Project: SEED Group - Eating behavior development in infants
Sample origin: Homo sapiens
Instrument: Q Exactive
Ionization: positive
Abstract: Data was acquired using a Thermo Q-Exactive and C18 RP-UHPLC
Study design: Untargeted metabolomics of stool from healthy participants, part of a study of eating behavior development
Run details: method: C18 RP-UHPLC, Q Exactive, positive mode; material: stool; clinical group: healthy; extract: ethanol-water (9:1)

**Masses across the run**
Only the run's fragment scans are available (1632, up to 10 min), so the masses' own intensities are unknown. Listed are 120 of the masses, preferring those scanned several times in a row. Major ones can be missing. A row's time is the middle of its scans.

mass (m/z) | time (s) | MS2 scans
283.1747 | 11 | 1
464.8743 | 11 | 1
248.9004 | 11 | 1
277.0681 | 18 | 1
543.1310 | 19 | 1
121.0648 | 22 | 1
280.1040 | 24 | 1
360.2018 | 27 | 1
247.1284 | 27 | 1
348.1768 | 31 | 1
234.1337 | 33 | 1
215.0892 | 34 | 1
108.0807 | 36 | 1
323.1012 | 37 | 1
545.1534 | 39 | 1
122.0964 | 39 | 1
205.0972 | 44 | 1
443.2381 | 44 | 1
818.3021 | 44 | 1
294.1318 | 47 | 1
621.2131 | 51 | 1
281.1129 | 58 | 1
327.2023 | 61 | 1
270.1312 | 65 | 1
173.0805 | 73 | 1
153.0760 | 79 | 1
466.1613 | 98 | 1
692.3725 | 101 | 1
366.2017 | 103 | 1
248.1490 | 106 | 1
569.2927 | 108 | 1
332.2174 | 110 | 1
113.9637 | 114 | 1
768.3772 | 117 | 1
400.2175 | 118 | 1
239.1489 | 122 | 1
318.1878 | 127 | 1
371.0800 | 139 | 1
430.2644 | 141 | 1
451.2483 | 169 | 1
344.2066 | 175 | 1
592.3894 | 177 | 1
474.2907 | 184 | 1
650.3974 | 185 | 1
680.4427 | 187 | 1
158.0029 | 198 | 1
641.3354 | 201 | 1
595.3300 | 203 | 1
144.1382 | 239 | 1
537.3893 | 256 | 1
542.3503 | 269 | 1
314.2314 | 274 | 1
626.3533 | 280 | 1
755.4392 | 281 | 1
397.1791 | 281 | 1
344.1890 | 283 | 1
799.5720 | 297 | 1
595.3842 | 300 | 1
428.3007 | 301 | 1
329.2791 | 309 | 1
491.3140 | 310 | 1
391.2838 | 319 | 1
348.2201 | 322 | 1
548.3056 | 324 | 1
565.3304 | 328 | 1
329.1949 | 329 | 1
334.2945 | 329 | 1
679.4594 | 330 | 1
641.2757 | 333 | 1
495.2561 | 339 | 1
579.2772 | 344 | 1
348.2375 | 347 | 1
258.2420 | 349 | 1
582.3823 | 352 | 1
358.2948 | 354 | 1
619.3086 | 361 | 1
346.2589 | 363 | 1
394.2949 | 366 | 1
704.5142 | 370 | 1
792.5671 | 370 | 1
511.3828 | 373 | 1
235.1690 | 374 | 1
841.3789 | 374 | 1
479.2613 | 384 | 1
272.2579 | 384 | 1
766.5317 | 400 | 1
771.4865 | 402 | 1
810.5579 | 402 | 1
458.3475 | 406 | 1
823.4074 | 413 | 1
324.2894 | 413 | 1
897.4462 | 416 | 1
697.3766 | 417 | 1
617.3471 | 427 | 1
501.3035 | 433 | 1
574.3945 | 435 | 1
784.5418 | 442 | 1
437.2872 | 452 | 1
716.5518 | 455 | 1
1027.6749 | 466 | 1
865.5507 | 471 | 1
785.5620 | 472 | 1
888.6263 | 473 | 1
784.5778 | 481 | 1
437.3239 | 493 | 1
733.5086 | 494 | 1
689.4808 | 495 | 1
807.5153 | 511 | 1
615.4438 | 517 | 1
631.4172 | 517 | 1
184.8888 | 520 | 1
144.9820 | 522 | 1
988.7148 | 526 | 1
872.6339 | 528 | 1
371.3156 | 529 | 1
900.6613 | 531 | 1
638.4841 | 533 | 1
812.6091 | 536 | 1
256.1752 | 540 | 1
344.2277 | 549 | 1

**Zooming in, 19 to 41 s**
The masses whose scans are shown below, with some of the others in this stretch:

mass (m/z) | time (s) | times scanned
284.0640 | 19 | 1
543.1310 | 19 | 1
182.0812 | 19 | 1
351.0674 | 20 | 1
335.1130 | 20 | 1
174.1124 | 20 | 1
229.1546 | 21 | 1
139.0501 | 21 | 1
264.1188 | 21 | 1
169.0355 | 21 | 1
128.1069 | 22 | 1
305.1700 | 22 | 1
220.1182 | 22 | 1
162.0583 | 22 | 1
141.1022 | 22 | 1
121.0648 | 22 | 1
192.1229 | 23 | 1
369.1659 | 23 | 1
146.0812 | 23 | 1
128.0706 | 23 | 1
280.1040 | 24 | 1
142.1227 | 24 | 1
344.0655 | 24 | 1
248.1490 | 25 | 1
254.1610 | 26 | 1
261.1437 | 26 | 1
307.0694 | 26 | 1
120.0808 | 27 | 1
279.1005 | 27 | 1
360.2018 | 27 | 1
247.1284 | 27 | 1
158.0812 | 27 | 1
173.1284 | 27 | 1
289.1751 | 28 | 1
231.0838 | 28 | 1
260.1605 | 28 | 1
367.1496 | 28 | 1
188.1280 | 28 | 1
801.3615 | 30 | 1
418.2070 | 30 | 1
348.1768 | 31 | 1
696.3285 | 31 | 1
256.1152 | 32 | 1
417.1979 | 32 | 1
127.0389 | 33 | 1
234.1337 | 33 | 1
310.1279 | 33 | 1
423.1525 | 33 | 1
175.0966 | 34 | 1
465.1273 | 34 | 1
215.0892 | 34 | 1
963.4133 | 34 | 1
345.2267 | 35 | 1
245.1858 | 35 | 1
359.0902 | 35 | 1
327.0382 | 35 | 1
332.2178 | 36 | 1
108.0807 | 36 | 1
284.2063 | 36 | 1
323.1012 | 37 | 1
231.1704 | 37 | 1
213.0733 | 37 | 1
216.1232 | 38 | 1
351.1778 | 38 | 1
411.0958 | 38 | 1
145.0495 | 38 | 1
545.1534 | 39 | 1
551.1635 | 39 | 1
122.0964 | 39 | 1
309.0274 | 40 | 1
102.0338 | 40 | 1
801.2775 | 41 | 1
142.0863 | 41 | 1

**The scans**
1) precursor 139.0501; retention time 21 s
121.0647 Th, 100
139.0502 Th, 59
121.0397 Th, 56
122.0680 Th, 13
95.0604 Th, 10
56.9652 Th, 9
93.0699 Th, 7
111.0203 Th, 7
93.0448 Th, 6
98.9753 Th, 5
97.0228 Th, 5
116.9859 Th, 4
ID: Composition C6H7N2O2+; not identified further.

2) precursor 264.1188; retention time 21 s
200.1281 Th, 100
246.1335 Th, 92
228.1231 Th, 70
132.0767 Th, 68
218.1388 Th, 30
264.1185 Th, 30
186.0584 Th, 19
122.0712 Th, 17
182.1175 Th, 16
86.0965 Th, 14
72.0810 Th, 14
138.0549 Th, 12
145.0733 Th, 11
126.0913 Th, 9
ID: Composition C9H18N3O6+; not identified further. Another ion of the same compound would help confirm this. Much of the strong signal is not assigned to this ion.

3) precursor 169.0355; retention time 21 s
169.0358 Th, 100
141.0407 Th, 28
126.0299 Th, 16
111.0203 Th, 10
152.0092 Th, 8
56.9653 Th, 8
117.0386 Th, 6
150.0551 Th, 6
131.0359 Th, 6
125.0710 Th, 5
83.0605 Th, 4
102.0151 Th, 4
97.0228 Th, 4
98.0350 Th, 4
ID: [M+H]+ of C5H4N4O3; best candidate, uncertain: Uric acid, O=c1[nH]c(=O)c2[nH]c(O)nc2[nH]1.

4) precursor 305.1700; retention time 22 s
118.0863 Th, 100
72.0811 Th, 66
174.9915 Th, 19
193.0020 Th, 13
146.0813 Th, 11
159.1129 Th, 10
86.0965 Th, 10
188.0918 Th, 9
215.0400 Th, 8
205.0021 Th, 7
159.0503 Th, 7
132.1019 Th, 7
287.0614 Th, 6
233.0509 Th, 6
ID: Ion formula probably C13H25N2O6+. Class: Carboxylic acids and derivatives.
Assigned peaks: 72.0811 C4H10N+; 86.0965 C5H12N+; 118.0863 C5H12NO2+; 132.1019 C6H14NO2+; 146.0813 C6H12NO3+; 159.1129 C7H15N2O2+; 188.0918 C8H14NO4+

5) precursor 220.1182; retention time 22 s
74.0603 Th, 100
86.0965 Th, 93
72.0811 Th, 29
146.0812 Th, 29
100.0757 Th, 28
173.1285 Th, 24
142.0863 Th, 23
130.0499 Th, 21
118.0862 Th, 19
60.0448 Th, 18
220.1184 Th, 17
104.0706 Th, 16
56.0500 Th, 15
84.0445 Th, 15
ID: Likely formula C9H17NO5 ([M+H]+, ion C9H18NO5+).
Assigned peaks: 56.0500 C3H6N+; 60.0448 C2H6NO+; 72.0811 C4H10N+; 74.0603 C3H8NO+; 84.0445 C4H6NO+; 86.0965 C5H12N+; 100.0757 C5H10NO+; 104.0706 C4H10NO2+; 118.0862 C5H12NO2+; 130.0499 C5H8NO3+ (loss of C4H10O2); 142.0863 C7H12NO2+ (loss of C2H6O3); 146.0812 C6H12NO3+ (loss of C3H6O2); 220.1184 C9H18NO5+ precursor
Structure candidates for C9H17NO5 [M+H]+, most likely first: 0.13 CC(C)C(O)C(=O)NC(C(=O)O)C(C)O (in silico); 0.04 CC(C)C(NC(=O)C(O)C(C)O)C(=O)O (in silico); 0.83 other

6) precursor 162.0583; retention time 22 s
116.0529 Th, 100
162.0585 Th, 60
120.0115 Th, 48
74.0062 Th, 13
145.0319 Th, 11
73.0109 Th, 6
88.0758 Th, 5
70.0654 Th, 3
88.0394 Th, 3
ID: [M+H]+ of C6H11NO2S; best candidate, uncertain: S-allyl-L-cysteine, C=CCSCC(N)C(=O)O. Class: Carboxylic acids and derivatives.
Assigned peaks: 73.0109 C3H5S+ (loss of C3H7NO2); 74.0062 C2H4NS+ (loss of C4H8O2); 88.0758 C4H10NO+ (loss of C2H2OS); 116.0529 C5H10NS+ (loss of CH2O2); 120.0115 C3H6NO2S+ (loss of C3H6); 145.0319 C6H9O2S+ (loss of NH3); 162.0585 C6H12NO2S+ precursor
Structure candidates for C6H11NO2S [M+H]+, most likely first: 0.58 S-allyl-L-cysteine, C=CCSCC(N)C(=O)O; 0.05 6-methylthiomorpholine-3-carboxylic acid, CC1CNC(C(=O)O)CS1; 0.03 5-methylthiomorpholine-3-carboxylic acid, CC1CSCC(C(=O)O)N1; 0.34 other

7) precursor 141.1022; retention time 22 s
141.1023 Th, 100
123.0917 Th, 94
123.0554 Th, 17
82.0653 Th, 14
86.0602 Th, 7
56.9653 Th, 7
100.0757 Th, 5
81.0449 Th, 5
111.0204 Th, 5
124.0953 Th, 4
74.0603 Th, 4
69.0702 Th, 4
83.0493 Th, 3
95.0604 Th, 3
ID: Likely formula C7H12N2O ([M+H]+, ion C7H13N2O+).
Assigned peaks: 74.0603 C3H8NO+ (loss of C4H5N); 81.0449 C4H5N2+ (loss of C3H8O); 82.0653 C5H8N+ (loss of C2H5NO); 86.0602 C4H8NO+ (loss of C3H5N); 100.0757 C5H10NO+ (loss of C2H3N); 123.0917 C7H11N2+ (loss of H2O); 141.1023 C7H13N2O+ precursor

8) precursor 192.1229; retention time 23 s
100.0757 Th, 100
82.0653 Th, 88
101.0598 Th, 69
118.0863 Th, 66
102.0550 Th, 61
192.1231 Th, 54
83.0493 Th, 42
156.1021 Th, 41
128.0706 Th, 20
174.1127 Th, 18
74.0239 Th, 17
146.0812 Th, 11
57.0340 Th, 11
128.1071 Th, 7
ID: Likely formula C8H17NO4 ([M+H]+, ion C8H18NO4+). Class: Carboxylic acids and derivatives.
Assigned peaks: 57.0340 C3H5O+; 74.0239 C2H4NO2+; 82.0653 C5H8N+; 83.0493 C5H7O+; 100.0757 C5H10NO+ (loss of C3H8O3); 101.0598 C5H9O2+ (loss of C3H9NO2); 102.0550 C4H8NO2+ (loss of C4H10O2); 118.0863 C5H12NO2+ (loss of C3H6O2); 128.0706 C6H10NO2+; 128.1071 C7H14NO+ (loss of CH2O2 + H2O); 146.0812 C6H12NO3+ (loss of C2H6O); 156.1021 C8H14NO2+ (loss of 2 H2O); 174.1127 C8H16NO3+ (loss of H2O); 192.1231 C8H18NO4+ precursor

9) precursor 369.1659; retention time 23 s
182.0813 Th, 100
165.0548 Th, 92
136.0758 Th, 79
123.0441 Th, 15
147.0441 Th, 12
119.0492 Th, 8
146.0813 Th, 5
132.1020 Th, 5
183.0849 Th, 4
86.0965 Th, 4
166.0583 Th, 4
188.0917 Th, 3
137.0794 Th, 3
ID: Ion formula probably C17H25N2O7+. Class: Carboxylic acids and derivatives.
Assigned peaks: 119.0492 C8H7O+; 123.0441 C7H7O2+; 132.1020 C6H14NO2+; 136.0758 C8H10NO+; 146.0813 C6H12NO3+; 147.0441 C9H7O2+; 165.0548 C9H9O3+; 182.0813 C9H12NO3+

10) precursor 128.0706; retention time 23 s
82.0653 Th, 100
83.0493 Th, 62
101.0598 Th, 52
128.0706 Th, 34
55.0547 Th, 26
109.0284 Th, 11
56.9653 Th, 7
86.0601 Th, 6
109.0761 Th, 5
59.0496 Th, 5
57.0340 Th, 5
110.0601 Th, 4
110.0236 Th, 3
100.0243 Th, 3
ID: Composition C6H10NO2+; not identified further.
Assigned peaks: 55.0547 C4H7+ (loss of C2H3NO2); 57.0340 C3H5O+ (loss of C3H5NO); 59.0496 C3H7O+ (loss of C3H3NO); 82.0653 C5H8N+ (loss of CH2O2); 83.0493 C5H7O+ (loss of CH3NO); 86.0601 C4H8NO+ (loss of C2H2O); 101.0598 C5H9O2+ (loss of HCN); 128.0706 C6H10NO2+ precursor

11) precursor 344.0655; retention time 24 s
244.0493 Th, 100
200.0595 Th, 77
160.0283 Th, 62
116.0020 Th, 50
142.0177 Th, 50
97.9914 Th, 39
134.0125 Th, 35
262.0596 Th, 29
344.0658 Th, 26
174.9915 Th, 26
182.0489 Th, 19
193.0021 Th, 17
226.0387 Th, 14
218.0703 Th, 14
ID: Candidate ion formulas, none certain: C10H20NO8P2+ 0.41.

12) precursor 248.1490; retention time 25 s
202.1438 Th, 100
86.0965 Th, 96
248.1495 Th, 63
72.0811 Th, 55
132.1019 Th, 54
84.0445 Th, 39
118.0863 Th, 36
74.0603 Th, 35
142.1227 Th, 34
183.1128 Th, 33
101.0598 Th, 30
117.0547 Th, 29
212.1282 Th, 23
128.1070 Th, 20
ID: Likely formula C11H21NO5 ([M+H]+, ion C11H22NO5+).
Assigned peaks: 72.0811 C4H10N+; 74.0603 C3H8NO+; 84.0445 C4H6NO+; 86.0965 C5H12N+; 101.0598 C5H9O2+; 117.0547 C5H9O3+; 118.0863 C5H12NO2+; 128.1070 C7H14NO+; 132.1019 C6H14NO2+; 142.1227 C8H16NO+; 202.1438 C10H20NO3+ (loss of CH2O2); 212.1282 C11H18NO3+ (loss of 2 H2O); 248.1495 C11H22NO5+ precursor

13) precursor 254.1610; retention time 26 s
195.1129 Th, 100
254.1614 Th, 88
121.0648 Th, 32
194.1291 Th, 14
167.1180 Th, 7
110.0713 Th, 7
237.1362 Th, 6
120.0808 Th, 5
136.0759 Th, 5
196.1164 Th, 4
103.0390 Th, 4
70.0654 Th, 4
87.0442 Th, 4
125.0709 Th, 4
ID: Composition C11H20N5O2+; not identified further. Class: Carboxylic acids and derivatives.
Assigned peaks: 110.0713 C5H8N3+; 120.0808 C8H10N+; 121.0648 C8H9O+; 136.0759 C8H10NO+; 167.1180 C9H15N2O+ (loss of C2H5N3O); 194.1291 C10H16N3O+ (loss of CH4N2O); 195.1129 C10H15N2O2+ (loss of CH5N3); 254.1614 C11H20N5O2+ precursor

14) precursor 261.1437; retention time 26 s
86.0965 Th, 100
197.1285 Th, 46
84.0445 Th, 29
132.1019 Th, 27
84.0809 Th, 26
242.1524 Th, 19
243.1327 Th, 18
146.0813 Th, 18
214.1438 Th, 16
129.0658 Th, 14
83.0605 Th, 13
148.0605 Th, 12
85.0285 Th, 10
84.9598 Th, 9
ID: Likely formula C11H20N2O5 ([M+H]+, ion C11H21N2O5+). Class: Carboxylic acids and derivatives.
Assigned peaks: 83.0605 C4H7N2+; 84.0445 C4H6NO+; 84.0809 C5H10N+; 85.0285 C4H5O2+; 86.0965 C5H12N+; 129.0658 C5H9N2O2+; 132.1019 C6H14NO2+; 146.0813 C6H12NO3+; 148.0605 C5H10NO4+; 197.1285 C10H17N2O2+ (loss of CH2O2 + H2O)
Structure candidates for C11H20N2O5 [M+H]+, most likely first: 0.18 Glu-Leu, CC(C)CC(NC(=O)C(N)CCC(=O)O)C(=O)O; 0.10 glutamylisoleucine, CCC(C)C(NC(=O)C(N)CCC(=O)O)C(=O)O; 0.72 other

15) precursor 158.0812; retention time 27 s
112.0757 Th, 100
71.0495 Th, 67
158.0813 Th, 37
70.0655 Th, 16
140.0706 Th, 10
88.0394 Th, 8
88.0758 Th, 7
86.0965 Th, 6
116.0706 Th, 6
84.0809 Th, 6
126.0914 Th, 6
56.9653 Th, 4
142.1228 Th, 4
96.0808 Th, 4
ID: Likely formula C7H11NO3 ([M+H]+, ion C7H12NO3+).
Assigned peaks: 70.0655 C4H8N+ (loss of C3H4O3); 71.0495 C4H7O+ (loss of C3H5NO2); 84.0809 C5H10N+ (loss of C2H2O3); 86.0965 C5H12N+ (loss of C2O3); 88.0394 C3H6NO2+ (loss of C4H6O); 88.0758 C4H10NO+ (loss of C3H2O2); 96.0808 C6H10N+ (loss of CH2O3); 112.0757 C6H10NO+ (loss of CH2O2); 116.0706 C5H10NO2+ (loss of C2H2O); 140.0706 C7H10NO2+ (loss of H2O); 158.0813 C7H12NO3+ precursor

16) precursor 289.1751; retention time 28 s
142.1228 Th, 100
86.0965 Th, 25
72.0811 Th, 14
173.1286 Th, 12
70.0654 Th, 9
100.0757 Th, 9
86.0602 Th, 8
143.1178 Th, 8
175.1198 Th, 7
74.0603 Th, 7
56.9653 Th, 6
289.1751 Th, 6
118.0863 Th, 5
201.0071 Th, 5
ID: Likely formula C13H24N2O5 ([M+H]+, ion C13H25N2O5+).
Assigned peaks: 70.0654 C4H8N+; 72.0811 C4H10N+; 74.0603 C3H8NO+; 86.0602 C4H8NO+; 86.0965 C5H12N+; 100.0757 C5H10NO+; 118.0863 C5H12NO2+; 142.1228 C8H16NO+; 143.1178 C7H15N2O+; 173.1286 C8H17N2O2+; 289.1751 C13H25N2O5+ precursor

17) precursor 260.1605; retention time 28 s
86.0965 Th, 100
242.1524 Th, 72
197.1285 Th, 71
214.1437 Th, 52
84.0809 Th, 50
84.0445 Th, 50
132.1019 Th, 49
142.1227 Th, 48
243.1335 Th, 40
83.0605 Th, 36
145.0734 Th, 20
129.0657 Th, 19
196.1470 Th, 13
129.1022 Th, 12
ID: Likely formula C11H21N3O4 ([M+H]+, ion C11H22N3O4+). Class: Carboxylic acids and derivatives.
Assigned peaks: 83.0605 C4H7N2+; 84.0445 C4H6NO+; 84.0809 C5H10N+; 86.0965 C5H12N+; 129.0657 C5H9N2O2+; 129.1022 C6H13N2O+; 132.1019 C6H14NO2+; 142.1227 C8H16NO+; 197.1285 C10H17N2O2+ (loss of CH5NO2); 243.1335 C11H19N2O4+ (loss of NH3)

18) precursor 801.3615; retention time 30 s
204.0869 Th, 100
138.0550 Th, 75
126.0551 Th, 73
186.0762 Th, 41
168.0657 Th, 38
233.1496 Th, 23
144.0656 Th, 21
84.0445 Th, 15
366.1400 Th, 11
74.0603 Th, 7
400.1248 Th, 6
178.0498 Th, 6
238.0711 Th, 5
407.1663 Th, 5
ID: Composition C32H57N4O19+; not identified further. Class: Organooxygen compounds.
Assigned peaks: 74.0603 C3H8NO+; 84.0445 C4H6NO+; 126.0551 C6H8NO2+; 138.0550 C7H8NO2+; 144.0656 C6H10NO3+; 168.0657 C8H10NO3+; 178.0498 C9H8NO3+; 186.0762 C8H12NO4+; 204.0869 C8H14NO5+; 233.1496 C10H21N2O4+; 238.0711 C11H12NO5+; 366.1400 C14H24NO10+; 400.1248 C17H22NO10+; 407.1663 C16H27N2O10+

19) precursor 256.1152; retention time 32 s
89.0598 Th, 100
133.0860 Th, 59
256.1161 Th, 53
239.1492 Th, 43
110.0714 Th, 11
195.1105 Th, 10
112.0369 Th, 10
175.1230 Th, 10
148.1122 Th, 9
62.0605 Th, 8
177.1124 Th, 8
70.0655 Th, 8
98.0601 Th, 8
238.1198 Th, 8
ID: Likely formula C10H19NO5 ([M+Na]+, ion C10H19NNaO5+). Class: Carboxylic acids and derivatives. Another ion of the same compound would help confirm this.
Assigned peaks: 62.0605 C2H8NO+; 70.0655 C4H8N+; 89.0598 C4H9O2+; 98.0601 C5H8NO+; 112.0369 C3H7NNaO2+; 177.1124 C8H17O4+ (loss of C2H2NNaO); 256.1161 C10H19NNaO5+ precursor

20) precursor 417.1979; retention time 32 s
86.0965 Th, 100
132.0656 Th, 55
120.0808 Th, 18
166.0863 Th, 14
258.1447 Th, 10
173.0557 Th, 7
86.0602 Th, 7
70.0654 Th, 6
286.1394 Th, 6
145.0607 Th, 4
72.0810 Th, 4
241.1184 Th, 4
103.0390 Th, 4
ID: Likely formula C17H28N4O8 ([M+H]+, ion C17H29N4O8+).
Assigned peaks: 70.0654 C4H8N+; 86.0602 C4H8NO+; 86.0965 C5H12N+; 120.0808 C8H10N+; 132.0656 C5H10NO3+; 145.0607 C5H9N2O3+; 166.0863 C9H12NO2+; 173.0557 C6H9N2O4+; 258.1447 C11H20N3O4+; 286.1394 C12H20N3O5+

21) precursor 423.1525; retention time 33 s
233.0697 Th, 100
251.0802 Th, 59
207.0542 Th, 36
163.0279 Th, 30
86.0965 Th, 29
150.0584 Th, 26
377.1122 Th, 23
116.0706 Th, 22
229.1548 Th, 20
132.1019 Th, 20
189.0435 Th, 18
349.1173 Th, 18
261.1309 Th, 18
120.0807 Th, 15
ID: Ion formula probably C18H28KN2O7+. Another ion of the same compound would help confirm this.
Assigned peaks: 86.0965 C5H12N+; 116.0706 C5H10NO2+; 120.0807 C8H10N+; 132.1019 C6H14NO2+; 229.1548 C11H21N2O3+; 233.0697 C10H14KN2O2+; 251.0802 C10H16KN2O3+; 349.1173 C15H22KN2O5+ (loss of C3H6O2); 377.1122 C16H22KN2O6+ (loss of C2H6O)

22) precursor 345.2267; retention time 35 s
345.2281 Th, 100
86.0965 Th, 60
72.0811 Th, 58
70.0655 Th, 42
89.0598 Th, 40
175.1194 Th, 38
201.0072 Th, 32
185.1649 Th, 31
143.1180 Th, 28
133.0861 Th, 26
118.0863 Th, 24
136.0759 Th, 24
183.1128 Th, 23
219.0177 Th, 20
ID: Fragments with one fitting formula: 143.1180 C7H15N2O+, 136.0759 C8H10NO+, 118.0863 C5H12NO2+, 89.0598 C4H9O2+, 86.0965 C5H12N+, 72.0811 C4H10N+, 70.0655 C4H8N+.

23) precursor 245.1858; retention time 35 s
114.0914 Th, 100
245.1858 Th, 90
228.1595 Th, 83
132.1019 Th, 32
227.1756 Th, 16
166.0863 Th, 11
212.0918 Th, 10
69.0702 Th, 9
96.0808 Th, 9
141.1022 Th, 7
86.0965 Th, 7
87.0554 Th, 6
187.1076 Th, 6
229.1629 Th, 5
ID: [M+H]+ of C12H24N2O3, probably N-(6-aminohexanoyl)-6-aminohexanoic acid, NCCCCCC(=O)NCCCCCC(=O)O.
Assigned peaks: 69.0702 C5H9+; 86.0965 C5H12N+ from *CCCCCN; 87.0554 C3H7N2O+; 96.0808 C6H10N+; 114.0914 C6H12NO+ from *C(=O)CCCCCN; 132.1019 C6H14NO2+ from *NCCCCCC(=O)O; 141.1022 C7H13N2O+; 187.1076 C8H15N2O3+ (loss of C4H10); 227.1756 C12H23N2O2+ (loss of H2O); 228.1595 C12H22NO3+ (loss of NH3); 245.1858 C12H25N2O3+ precursor
Structure candidates for C12H24N2O3 [M+H]+, most likely first: 0.72 N-(6-aminohexanoyl)-6-aminohexanoic acid, NCCCCCC(=O)NCCCCCC(=O)O; 0.28 other

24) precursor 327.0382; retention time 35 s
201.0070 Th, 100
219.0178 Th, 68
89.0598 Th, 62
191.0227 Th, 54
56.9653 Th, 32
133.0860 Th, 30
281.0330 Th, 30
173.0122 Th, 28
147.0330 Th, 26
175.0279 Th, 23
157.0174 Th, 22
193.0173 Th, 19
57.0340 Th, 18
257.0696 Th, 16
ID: Reads as metal adduct ion.

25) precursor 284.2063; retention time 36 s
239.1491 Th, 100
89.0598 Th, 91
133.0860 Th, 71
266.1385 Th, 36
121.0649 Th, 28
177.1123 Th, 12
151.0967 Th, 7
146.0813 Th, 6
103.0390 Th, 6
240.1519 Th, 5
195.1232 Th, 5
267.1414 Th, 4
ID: Likely formula C12H26O6 ([M+NH4]+, ion C12H30NO6+). A better scan would help confirm this.
Assigned peaks: 89.0598 C4H9O2+; 103.0390 C4H7O3+; 121.0649 C8H9O+; 151.0967 C6H15O4+; 195.1232 C8H19O5+ (loss of C4H11NO); 239.1491 C10H23O6+ (loss of C2H7N)
Structure candidates for C12H26O6 [M+NH4]+, most likely first: 0.49 3,6,9,12,15-Pentaoxaheptadecan-1-ol, CCOCCOCCOCCOCCOCCO; 0.51 other

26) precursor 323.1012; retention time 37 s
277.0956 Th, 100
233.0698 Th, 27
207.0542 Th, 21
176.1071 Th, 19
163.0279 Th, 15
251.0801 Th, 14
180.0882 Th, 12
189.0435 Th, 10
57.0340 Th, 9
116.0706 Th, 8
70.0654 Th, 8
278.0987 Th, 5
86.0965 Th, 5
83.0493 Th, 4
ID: Neutral losses: CH2O2 to 277.0956. Fragments with one fitting formula: 116.0706 C5H10NO2+, 86.0965 C5H12N+, 70.0654 C4H8N+, 57.0340 C3H5O+. Candidate ion formulas, none certain: C10H19N4O6S+ 0.14.

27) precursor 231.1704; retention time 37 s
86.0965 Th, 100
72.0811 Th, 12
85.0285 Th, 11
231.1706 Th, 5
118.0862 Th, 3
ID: Tentatively H-Ile-Val-OH, CCC(C)C(N)C(=O)NC(C(=O)O)C(C)C or a related isomer (C11H22N2O3, [M+H]+). Class: Carboxylic acids and derivatives.
Assigned peaks: 72.0811 C4H10N+; 85.0285 C4H5O2+; 86.0965 C5H12N+; 231.1706 C11H23N2O3+ precursor

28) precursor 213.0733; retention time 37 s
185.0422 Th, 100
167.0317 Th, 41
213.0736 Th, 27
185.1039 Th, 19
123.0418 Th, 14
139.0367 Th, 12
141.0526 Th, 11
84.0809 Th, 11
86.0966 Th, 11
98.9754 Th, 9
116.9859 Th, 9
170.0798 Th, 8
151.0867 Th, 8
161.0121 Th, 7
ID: Neutral losses: C2H4 to 185.0422, C2H6O to 167.0317.

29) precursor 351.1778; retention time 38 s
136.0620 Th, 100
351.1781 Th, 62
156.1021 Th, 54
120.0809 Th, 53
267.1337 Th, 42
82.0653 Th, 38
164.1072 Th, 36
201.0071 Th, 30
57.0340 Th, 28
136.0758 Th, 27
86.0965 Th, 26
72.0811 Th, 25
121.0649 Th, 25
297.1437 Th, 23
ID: Ion formula probably C14H27N2O8+. A better scan would help confirm this.
Assigned peaks: 57.0340 C3H5O+; 72.0811 C4H10N+; 82.0653 C5H8N+; 86.0965 C5H12N+; 120.0809 C8H10N+; 121.0649 C8H9O+; 136.0758 C8H10NO+; 156.1021 C8H14NO2+; 164.1072 C10H14NO+; 267.1337 C13H19N2O4+; 297.1437 C14H21N2O5+ (loss of 3 H2O); 351.1781 C14H27N2O8+ precursor

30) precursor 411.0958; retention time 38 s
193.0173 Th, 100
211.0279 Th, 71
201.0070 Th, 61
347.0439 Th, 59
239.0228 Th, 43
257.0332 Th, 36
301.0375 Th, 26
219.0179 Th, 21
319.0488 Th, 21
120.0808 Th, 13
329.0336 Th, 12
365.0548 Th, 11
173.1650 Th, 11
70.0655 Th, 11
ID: Neutral losses: C2H6O to 365.0548. Fragments with one fitting formula: 173.1650 C9H21N2O+, 120.0808 C8H10N+, 70.0655 C4H8N+. Candidate ion formulas, none certain: C16H19N4O7S+ 0.10.

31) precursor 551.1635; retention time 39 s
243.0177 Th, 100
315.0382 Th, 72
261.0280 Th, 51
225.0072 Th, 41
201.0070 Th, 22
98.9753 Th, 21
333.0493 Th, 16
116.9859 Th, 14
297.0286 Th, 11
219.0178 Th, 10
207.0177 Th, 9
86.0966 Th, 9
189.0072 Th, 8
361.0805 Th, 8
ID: Fragments with one fitting formula: 86.0966 C5H12N+.

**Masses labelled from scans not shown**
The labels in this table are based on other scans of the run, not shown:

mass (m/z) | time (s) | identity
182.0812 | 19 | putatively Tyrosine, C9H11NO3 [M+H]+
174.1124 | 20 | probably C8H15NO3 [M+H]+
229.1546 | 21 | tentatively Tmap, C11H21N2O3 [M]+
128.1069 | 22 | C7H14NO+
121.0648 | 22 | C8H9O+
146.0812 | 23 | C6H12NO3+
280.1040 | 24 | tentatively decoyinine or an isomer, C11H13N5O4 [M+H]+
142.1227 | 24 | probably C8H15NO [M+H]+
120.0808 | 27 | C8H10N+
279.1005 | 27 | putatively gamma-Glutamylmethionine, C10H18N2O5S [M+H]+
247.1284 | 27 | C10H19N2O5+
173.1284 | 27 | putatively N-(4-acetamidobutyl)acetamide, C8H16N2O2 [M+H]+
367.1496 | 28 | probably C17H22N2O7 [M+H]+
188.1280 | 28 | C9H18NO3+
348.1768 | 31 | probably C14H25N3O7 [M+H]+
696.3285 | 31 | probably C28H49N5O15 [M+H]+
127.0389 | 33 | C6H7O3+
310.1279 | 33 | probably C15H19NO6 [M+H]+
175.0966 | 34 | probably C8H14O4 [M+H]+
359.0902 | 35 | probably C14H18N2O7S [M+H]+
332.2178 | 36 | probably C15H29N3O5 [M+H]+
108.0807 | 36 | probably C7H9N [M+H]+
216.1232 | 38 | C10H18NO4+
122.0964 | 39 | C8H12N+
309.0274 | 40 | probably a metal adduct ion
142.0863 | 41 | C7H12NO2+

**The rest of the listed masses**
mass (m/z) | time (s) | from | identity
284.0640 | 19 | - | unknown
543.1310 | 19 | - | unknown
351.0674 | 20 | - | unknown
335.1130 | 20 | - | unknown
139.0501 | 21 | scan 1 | probably C6H7N2O2+
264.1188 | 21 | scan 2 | probably C9H18N3O6+ (the spectrum may be mixed)
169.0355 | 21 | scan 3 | tentatively Uric acid, C5H4N4O3 [M+H]+
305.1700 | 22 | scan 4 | tentatively C13H25N2O6+
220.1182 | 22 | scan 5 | probably C9H17NO5 [M+H]+
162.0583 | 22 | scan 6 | tentatively S-allyl-L-cysteine, C6H11NO2S [M+H]+
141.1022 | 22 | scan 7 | probably C7H12N2O [M+H]+
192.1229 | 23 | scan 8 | probably C8H17NO4 [M+H]+
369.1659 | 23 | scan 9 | tentatively C17H25N2O7+
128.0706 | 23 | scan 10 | C6H10NO2+
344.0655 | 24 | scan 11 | unknown
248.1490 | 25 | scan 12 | probably C11H21NO5 [M+H]+
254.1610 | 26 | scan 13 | C11H20N5O2+
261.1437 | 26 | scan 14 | probably C11H20N2O5 [M+H]+
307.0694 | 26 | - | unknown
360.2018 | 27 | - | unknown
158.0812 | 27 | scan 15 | probably C7H11NO3 [M+H]+
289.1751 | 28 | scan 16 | probably C13H24N2O5 [M+H]+
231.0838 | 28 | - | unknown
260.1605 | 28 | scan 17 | probably C11H21N3O4 [M+H]+
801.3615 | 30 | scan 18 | C32H57N4O19+
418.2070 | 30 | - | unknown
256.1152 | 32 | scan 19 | probably C10H19NO5 [M+Na]+
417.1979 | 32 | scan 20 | probably C17H28N4O8 [M+H]+
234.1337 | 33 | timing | probably [M+H]+ of the molecule that gives 256.1152 (C10H19NO5)
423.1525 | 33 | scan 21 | tentatively C18H28KN2O7+
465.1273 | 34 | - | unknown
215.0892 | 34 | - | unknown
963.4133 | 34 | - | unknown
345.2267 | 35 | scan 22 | unknown
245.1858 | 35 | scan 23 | likely N-(6-aminohexanoyl)-6-aminohexanoic acid, C12H24N2O3 [M+H]+, usually a lab contaminant
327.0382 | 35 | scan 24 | probably a metal adduct ion
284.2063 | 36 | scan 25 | probably C12H26O6 [M+NH4]+
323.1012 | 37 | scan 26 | unknown
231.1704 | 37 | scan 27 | tentatively H-Ile-Val-OH or an isomer, C11H22N2O3 [M+H]+
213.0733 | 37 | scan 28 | unknown
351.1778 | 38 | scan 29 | tentatively C14H27N2O8+
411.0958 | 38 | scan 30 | unknown
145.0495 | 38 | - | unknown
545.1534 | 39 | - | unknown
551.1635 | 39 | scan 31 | unknown
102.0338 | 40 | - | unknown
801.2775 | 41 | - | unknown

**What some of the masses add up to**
- At 32 s, 2 masses probably come from one molecule, C10H19NO5: 256.1152 [M+Na]+ and 234.1337 [M+H]+.